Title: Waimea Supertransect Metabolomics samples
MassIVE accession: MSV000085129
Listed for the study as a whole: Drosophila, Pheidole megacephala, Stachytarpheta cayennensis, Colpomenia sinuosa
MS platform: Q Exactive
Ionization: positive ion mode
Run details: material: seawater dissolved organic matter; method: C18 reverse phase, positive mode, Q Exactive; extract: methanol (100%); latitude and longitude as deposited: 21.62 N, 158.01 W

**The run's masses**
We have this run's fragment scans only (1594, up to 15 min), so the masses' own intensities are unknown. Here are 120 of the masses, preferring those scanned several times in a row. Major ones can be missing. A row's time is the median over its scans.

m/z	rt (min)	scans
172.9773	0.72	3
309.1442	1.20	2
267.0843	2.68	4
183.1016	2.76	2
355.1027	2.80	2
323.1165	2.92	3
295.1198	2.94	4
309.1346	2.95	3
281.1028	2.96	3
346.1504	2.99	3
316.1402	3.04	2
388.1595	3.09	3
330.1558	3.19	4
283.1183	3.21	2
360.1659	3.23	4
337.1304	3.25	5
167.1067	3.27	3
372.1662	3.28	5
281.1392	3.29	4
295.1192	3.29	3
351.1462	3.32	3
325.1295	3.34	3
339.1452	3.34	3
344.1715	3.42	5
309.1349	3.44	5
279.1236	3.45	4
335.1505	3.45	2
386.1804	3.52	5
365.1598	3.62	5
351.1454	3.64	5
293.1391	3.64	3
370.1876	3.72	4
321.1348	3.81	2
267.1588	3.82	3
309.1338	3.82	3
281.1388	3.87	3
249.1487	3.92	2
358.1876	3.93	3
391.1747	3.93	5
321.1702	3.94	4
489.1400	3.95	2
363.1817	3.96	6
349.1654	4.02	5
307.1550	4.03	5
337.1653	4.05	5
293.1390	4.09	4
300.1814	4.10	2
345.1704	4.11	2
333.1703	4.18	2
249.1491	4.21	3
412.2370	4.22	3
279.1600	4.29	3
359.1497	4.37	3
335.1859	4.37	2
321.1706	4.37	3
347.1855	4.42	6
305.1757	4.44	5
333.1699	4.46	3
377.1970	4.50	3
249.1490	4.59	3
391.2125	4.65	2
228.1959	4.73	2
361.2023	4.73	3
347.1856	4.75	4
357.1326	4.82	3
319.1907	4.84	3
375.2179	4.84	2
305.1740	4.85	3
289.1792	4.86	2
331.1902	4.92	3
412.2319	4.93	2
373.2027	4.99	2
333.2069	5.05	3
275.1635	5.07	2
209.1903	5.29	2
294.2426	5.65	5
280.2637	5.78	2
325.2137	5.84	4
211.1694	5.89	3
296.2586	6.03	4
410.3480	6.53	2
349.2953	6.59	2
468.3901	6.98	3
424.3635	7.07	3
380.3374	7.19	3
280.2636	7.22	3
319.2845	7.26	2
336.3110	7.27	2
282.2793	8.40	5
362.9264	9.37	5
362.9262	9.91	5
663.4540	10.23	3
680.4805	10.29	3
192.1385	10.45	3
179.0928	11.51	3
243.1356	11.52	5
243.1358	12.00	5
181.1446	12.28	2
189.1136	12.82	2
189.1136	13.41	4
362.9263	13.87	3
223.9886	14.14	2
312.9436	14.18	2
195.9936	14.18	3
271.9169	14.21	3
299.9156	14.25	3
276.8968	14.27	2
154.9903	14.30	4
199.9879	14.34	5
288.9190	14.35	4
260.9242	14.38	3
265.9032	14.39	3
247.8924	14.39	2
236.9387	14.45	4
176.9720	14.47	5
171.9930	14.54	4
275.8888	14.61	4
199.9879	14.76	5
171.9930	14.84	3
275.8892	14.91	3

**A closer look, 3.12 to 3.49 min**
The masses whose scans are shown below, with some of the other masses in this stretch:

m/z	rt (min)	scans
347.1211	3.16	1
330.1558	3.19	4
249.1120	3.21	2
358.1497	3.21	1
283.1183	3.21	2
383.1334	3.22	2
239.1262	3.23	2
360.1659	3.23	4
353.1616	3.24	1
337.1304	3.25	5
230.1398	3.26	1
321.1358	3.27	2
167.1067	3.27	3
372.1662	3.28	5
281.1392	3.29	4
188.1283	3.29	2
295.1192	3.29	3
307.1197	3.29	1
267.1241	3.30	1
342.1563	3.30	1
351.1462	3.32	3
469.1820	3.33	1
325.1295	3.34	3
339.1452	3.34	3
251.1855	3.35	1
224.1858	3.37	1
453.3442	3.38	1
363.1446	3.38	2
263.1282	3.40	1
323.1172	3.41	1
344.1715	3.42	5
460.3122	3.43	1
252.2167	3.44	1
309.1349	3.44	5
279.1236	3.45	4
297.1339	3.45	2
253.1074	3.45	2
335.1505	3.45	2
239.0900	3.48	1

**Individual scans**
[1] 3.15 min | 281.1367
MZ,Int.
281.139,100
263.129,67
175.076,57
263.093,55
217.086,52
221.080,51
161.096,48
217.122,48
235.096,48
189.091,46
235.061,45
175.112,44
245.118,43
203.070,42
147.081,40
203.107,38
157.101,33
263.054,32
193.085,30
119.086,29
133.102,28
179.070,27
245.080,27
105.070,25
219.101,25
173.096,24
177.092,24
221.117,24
Likely formula C15H20O5 ([M+H]+, ion C15H21O5+). A better scan would help confirm this.
Assigned peaks: 281.139: C15H21O5+ precursor; 263.129: C15H19O4+; 245.118: C15H17O3+; 221.117: C13H17O3+; 219.101: C13H15O3+; 217.122: C14H17O2+; 217.086: C13H13O3+; 203.107: C13H15O2+; 203.070: C12H11O3+; 189.091: C12H13O2+; 179.070: C10H11O3+; 177.092: C11H13O2+; 175.112: C12H15O+; 175.076: C11H11O2+; 173.096: C12H13O+; 161.096: C11H13O+; 157.101: C12H13+; 147.081: C10H11O+; 133.102: C10H13+; 119.086: C9H11+; 105.070: C8H9+

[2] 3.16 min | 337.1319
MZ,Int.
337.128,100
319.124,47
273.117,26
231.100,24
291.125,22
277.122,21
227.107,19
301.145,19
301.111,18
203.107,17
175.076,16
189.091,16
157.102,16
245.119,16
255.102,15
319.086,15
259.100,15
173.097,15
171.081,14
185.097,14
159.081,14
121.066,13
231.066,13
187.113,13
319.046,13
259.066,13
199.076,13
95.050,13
Losses from the precursor: 2 H2O to 301.111, CH2O2 + H2O to 273.117. Small ions: 157.102 C12H13+, 121.066 C8H9O+, 95.050 C6H7O+.

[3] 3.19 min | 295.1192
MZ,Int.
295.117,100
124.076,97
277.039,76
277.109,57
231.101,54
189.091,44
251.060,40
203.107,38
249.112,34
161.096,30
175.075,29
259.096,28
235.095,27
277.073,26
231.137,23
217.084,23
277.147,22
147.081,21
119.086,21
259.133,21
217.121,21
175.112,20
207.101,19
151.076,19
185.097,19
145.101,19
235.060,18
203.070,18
Likely calcium adduct ion: CaC12H24O4Na+.

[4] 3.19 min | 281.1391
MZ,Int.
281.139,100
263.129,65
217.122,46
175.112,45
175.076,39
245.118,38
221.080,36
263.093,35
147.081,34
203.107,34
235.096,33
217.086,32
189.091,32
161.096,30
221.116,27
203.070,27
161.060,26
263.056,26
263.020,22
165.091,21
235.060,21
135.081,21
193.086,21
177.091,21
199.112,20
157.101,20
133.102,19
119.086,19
Likely formula C15H20O5 ([M+H]+, ion C15H21O5+).
Assigned peaks: 281.139: C15H21O5+ precursor; 263.129: C15H19O4+; 245.118: C15H17O3+; 217.122: C14H17O2+; 217.086: C13H13O3+; 203.107: C13H15O2+; 203.070: C12H11O3+; 199.112: C14H15O+; 193.086: C11H13O3+; 189.091: C12H13O2+; 177.091: C11H13O2+; 175.112: C12H15O+; 175.076: C11H11O2+; 165.091: C10H13O2+; 161.096: C11H13O+; 161.060: C10H9O2+; 157.101: C12H13+; 147.081: C10H11O+; 135.081: C9H11O+; 133.102: C10H13+; 119.086: C9H11+

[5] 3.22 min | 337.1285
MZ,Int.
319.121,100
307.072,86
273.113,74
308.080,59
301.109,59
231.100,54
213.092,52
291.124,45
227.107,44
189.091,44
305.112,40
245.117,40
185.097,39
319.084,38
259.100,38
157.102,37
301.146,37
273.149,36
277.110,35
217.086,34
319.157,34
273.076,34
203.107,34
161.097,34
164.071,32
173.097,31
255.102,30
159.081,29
Losses from the precursor: 2 H2O to 301.109, CH2O2 to 291.124, CH2O2 + H2O to 273.113, C6H8O6 to 161.097. Small ions: 157.102 C12H13+.

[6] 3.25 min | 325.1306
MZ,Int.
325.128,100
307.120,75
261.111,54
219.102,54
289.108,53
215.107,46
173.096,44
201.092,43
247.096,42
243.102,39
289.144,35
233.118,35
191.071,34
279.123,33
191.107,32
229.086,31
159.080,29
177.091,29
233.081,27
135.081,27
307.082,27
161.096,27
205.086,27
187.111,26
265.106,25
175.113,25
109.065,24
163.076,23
Likely formula C16H20O7 ([M+H]+, ion C16H21O7+).
Assigned peaks: 325.128: C16H21O7+ precursor; 307.120: C16H19O6+; 289.108: C16H17O5+; 279.123: C15H19O5+; 243.102: C15H15O3+; 233.118: C14H17O3+; 233.081: C13H13O4+; 229.086: C14H13O3+; 219.102: C13H15O3+; 215.107: C14H15O2+; 205.086: C12H13O3+; 201.092: C13H13O2+; 191.107: C12H15O2+; 191.071: C11H11O3+; 187.111: C13H15O+; 177.091: C11H13O2+; 175.113: C12H15O+; 173.096: C12H13O+; 163.076: C10H11O2+; 161.096: C11H13O+; 159.080: C11H11O+; 135.081: C9H11O+; 109.065: C7H9O+

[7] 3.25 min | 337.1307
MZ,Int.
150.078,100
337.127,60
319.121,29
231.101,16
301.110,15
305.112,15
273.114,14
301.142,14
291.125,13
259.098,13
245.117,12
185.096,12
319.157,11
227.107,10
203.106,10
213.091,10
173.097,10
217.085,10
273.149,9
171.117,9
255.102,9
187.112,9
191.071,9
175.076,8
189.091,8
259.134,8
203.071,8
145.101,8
Likely calcium adduct ion: CaC14H26O5Na+.

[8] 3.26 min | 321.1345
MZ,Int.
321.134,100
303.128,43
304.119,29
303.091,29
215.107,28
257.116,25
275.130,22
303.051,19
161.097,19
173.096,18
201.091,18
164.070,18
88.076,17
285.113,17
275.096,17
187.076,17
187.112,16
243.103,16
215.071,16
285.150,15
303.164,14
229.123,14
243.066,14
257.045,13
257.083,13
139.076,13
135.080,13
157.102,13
Ion formula probably C17H21O6+.
Assigned peaks: 321.134: C17H21O6+ precursor; 285.113: C17H17O4+; 275.130: C16H19O4+; 243.103: C15H15O3+; 243.066: C14H11O4+; 229.123: C15H17O2+; 215.107: C14H15O2+; 215.071: C13H11O3+; 201.091: C13H13O2+; 187.112: C13H15O+; 187.076: C12H11O2+; 173.096: C12H13O+; 161.097: C11H13O+; 157.102: C12H13+; 139.076: C8H11O2+; 135.080: C9H11O+
Chance of each structure for C17H20O6 [M+H]+: PR toxin, CC(=O)OC1C2OC2C2=CC(=O)C3(CC2(C)C1C)OC3(C)C=O: 0.26; none of these: 0.74

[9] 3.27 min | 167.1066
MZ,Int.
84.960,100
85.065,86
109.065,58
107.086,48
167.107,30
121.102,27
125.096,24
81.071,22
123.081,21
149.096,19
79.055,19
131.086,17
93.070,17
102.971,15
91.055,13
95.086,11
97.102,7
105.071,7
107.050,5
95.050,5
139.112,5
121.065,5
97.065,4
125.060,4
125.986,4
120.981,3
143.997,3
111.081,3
Likely formula C10H14O2 ([M+H]+, ion C10H15O2+).
Assigned peaks: 167.107: C10H15O2+ precursor; 149.096: C10H13O+; 139.112: C9H15O+; 131.086: C10H11+; 125.096: C8H13O+; 125.060: C7H9O2+; 123.081: C8H11O+; 121.102: C9H13+; 121.065: C8H9O+; 109.065: C7H9O+; 107.086: C8H11+; 107.050: C7H7O+; 105.071: C8H9+; 97.102: C7H13+; 97.065: C6H9O+; 95.086: C7H11+; 95.050: C6H7O+; 93.070: C7H9+; 91.055: C7H7+; 85.065: C5H9O+; 81.071: C6H9+; 79.055: C6H7+

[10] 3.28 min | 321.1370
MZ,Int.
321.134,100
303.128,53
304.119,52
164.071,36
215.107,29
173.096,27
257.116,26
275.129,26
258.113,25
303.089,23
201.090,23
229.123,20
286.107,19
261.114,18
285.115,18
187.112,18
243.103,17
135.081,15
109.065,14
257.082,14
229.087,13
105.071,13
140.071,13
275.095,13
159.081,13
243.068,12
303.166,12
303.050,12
Losses from the precursor: H2O to 303.128, C2H6O to 275.095. Small ions: 140.071 C7H10NO2+, 135.081 C9H11O+, 109.065 C7H9O+, 105.071 C8H9+.

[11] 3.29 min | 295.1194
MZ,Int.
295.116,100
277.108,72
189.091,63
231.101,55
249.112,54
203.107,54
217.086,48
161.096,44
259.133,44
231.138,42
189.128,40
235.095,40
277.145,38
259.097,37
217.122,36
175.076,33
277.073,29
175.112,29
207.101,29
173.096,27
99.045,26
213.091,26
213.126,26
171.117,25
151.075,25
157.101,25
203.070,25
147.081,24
Likely formula C15H18O6 ([M+H]+, ion C15H19O6+).
Assigned peaks: 295.116: C15H19O6+ precursor; 277.108: C15H17O5+; 259.097: C15H15O4+; 249.112: C14H17O4+; 231.101: C14H15O3+; 217.086: C13H13O3+; 213.091: C14H13O2+; 203.107: C13H15O2+; 203.070: C12H11O3+; 189.128: C13H17O+; 189.091: C12H13O2+; 175.112: C12H15O+; 175.076: C11H11O2+; 173.096: C12H13O+; 171.117: C13H15+; 161.096: C11H13O+; 157.101: C12H13+; 151.075: C9H11O2+; 147.081: C10H11O+; 99.045: C5H7O2+
Chance of each structure for C15H18O6 [M+H]+: Merrilactone A, CC12OC3C4(C)C(=O)OCC4(C)C4(CC1O)OC(=O)CC324: 0.10; none of these: 0.90

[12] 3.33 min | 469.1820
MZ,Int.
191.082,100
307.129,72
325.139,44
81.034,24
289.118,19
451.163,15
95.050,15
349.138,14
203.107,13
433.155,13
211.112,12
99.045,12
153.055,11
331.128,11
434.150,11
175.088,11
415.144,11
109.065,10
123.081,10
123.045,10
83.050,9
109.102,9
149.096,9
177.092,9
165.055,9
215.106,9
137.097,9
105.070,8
Losses from the precursor: C6H10O5 to 307.129, C6H12O6 to 289.118. Small ions: 137.097 C9H13O+, 123.045 C7H7O2+, 109.102 C8H13+, 109.065 C7H9O+, 105.070 C8H9+, 99.045 C5H7O2+, 95.050 C6H7O+, 83.050 C5H7O+, 81.034 C5H5O+. Formula candidates: C21H29N2O10+, score 0.46.

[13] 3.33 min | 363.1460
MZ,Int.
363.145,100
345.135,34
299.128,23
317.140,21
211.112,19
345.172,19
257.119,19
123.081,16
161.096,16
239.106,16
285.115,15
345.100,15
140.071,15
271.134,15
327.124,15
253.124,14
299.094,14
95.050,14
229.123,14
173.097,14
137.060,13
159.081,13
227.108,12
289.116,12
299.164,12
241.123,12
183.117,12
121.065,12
Likely formula C19H22O7 ([M+H]+, ion C19H23O7+). A better scan would help confirm this.
Assigned peaks: 363.145: C19H23O7+ precursor; 345.135: C19H21O6+; 327.124: C19H19O5+; 317.140: C18H21O5+; 299.128: C18H19O4+; 299.094: C17H15O5+; 271.134: C17H19O3+; 257.119: C16H17O3+; 253.124: C17H17O2+; 241.123: C16H17O2+; 239.106: C16H15O2+; 229.123: C15H17O2+; 227.108: C15H15O2+; 211.112: C15H15O+; 183.117: C14H15+; 173.097: C12H13O+; 161.096: C11H13O+; 159.081: C11H11O+; 137.060: C8H9O2+; 123.081: C8H11O+; 121.065: C8H9O+; 95.050: C6H7O+
Chance of each structure for C19H22O7 [M+H]+: Nagilactone C, CC(C)c1oc(=O)cc2c1C(O)C1OC(=O)C3(C)C(O)C4OC4C2(C)C13: 0.20; CC(CO)C1OC(=O)C=C2C3(C)CC4OC4C4(C)C(=O)OC(C34)C3OC213: 0.03; none of these: 0.77

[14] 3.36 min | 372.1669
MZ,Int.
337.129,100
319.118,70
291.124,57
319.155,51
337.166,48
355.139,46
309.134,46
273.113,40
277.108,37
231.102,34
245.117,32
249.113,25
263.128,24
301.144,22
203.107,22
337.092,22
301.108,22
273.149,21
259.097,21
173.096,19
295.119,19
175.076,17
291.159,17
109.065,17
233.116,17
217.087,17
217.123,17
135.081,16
Likely calcium adduct ion: CaC16H30NO6+.

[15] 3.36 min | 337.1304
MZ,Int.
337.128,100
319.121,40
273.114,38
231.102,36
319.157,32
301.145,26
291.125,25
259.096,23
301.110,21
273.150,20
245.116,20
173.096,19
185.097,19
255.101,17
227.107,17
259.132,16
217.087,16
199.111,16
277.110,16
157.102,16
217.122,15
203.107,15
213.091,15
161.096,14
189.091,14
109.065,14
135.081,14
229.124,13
The ion is C17H21O7+.
Assigned peaks: 337.128: C17H21O7+ precursor; 301.110: C17H17O5+; 291.125: C16H19O5+; 273.114: C16H17O4+; 259.096: C15H15O4+; 255.101: C16H15O3+; 231.102: C14H15O3+; 229.124: C15H17O2+; 227.107: C15H15O2+; 217.122: C14H17O2+; 217.087: C13H13O3+; 213.091: C14H13O2+; 203.107: C13H15O2+; 199.111: C14H15O+; 189.091: C12H13O2+; 185.097: C13H13O+; 173.096: C12H13O+; 161.096: C11H13O+; 157.102: C12H13+; 135.081: C9H11O+; 109.065: C7H9O+

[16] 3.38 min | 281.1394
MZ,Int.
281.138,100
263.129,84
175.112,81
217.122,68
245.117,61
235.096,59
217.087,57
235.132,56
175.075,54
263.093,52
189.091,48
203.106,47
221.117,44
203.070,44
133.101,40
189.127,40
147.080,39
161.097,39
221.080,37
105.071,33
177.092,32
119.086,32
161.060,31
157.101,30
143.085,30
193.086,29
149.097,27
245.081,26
Likely formula C15H20O5 ([M+H]+, ion C15H21O5+).
Assigned peaks: 281.138: C15H21O5+ precursor; 263.129: C15H19O4+; 245.117: C15H17O3+; 235.096: C13H15O4+; 221.117: C13H17O3+; 217.122: C14H17O2+; 217.087: C13H13O3+; 203.106: C13H15O2+; 203.070: C12H11O3+; 193.086: C11H13O3+; 189.127: C13H17O+; 189.091: C12H13O2+; 177.092: C11H13O2+; 175.112: C12H15O+; 175.075: C11H11O2+; 161.097: C11H13O+; 161.060: C10H9O2+; 157.101: C12H13+; 149.097: C10H13O+; 147.080: C10H11O+; 143.085: C11H11+; 133.101: C10H13+; 119.086: C9H11+; 105.071: C8H9+

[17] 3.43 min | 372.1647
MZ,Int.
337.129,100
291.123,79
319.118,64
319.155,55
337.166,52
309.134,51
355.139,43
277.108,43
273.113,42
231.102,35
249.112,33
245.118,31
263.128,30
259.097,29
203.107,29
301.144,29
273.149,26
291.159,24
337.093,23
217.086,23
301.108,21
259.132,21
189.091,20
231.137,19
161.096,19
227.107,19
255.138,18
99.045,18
Likely formula C17H22O8 ([M+NH4]+, ion C17H26NO8+).
Assigned peaks: 355.139: C17H23O8+; 337.129: C17H21O7+; 319.118: C17H19O6+; 309.134: C16H21O6+; 301.108: C17H17O5+; 291.123: C16H19O5+; 277.108: C15H17O5+; 273.113: C16H17O4+; 263.128: C15H19O4+; 259.097: C15H15O4+; 249.112: C14H17O4+; 245.118: C15H17O3+; 231.102: C14H15O3+; 227.107: C15H15O2+; 203.107: C13H15O2+; 189.091: C12H13O2+; 161.096: C11H13O+; 99.045: C5H7O2+

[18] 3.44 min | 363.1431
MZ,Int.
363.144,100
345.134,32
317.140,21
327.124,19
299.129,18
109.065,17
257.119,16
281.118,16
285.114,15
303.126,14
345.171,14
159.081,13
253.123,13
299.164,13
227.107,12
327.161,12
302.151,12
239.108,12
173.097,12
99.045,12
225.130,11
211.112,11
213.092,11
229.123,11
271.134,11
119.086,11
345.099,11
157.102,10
The ion is C19H23O7+.
Assigned peaks: 363.144: C19H23O7+ precursor; 345.134: C19H21O6+; 327.124: C19H19O5+; 317.140: C18H21O5+; 302.151: C18H22O4+•; 299.129: C18H19O4+; 285.114: C17H17O4+; 281.118: C18H17O3+; 271.134: C17H19O3+; 257.119: C16H17O3+; 253.123: C17H17O2+; 239.108: C16H15O2+; 229.123: C15H17O2+; 227.107: C15H15O2+; 213.092: C14H13O2+; 211.112: C15H15O+; 173.097: C12H13O+; 159.081: C11H11O+; 157.102: C12H13+; 119.086: C9H11+; 109.065: C7H9O+; 99.045: C5H7O2+

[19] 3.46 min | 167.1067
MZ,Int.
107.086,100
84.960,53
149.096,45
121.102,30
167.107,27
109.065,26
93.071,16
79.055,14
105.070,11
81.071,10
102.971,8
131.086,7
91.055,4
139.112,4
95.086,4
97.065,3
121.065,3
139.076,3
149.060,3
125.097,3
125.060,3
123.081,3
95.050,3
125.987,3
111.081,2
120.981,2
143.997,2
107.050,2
The ion is C10H15O2+.
Assigned peaks: 167.107: C10H15O2+ precursor; 149.096: C10H13O+; 131.086: C10H11+; 121.102: C9H13+; 109.065: C7H9O+; 107.086: C8H11+; 105.070: C8H9+; 93.071: C7H9+; 91.055: C7H7+; 81.071: C6H9+; 79.055: C6H7+

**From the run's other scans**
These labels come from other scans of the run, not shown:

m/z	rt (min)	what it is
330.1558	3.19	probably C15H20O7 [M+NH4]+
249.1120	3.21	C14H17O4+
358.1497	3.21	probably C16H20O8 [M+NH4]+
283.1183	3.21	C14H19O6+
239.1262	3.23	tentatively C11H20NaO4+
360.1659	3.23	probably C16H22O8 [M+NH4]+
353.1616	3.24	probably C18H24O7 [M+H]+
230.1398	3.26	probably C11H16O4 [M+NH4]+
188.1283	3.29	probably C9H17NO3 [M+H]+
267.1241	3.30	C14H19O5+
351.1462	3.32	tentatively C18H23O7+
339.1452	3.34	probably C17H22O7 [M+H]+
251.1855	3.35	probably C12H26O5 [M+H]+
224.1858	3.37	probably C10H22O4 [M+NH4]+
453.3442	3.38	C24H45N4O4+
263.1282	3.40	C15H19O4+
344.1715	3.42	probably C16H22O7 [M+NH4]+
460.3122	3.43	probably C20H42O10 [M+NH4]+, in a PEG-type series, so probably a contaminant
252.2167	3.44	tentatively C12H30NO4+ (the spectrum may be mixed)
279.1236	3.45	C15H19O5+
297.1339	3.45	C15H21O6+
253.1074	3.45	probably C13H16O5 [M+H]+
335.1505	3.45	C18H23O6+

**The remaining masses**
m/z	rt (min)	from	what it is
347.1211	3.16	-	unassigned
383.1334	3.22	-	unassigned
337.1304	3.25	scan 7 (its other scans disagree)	probably a calcium adduct ion
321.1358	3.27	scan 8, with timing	probably [M+H-H2O]+ of the molecule that gives 339.1452 (C17H22O7)
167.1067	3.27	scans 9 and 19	probably C10H14O2 [M+H]+
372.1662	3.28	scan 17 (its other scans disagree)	probably C17H22O8 [M+NH4]+
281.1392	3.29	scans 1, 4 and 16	probably C15H20O5 [M+H]+
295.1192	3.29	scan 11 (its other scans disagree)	probably C15H18O6 [M+H]+
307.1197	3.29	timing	probably [M+H-H2O]+ of the molecule that gives 325.1295 (C16H20O7)
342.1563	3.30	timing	probably [M+NH4]+ of the molecule that gives 325.1295 (C16H20O7)
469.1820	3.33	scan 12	unassigned
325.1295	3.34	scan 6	probably C16H20O7 [M+H]+
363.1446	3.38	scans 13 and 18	probably C19H22O7 [M+H]+
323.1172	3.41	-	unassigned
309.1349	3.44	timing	probably [M+H-H2O]+ of the molecule that gives 344.1715 (C16H22O7)
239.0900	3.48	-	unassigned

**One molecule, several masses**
- At 3.34 min, 3 masses probably come from one molecule, C16H20O7: 325.1295 [M+H]+, 342.1563 [M+NH4]+ and 307.1197 [M+H-H2O]+.
- At 3.34 min, 2 masses probably come from one molecule, C17H22O7: 339.1452 [M+H]+ and 321.1358 [M+H-H2O]+.
- At 3.42 min, 2 masses probably come from one molecule, C16H22O7: 344.1715 [M+NH4]+ and 309.1349 [M+H-H2O]+.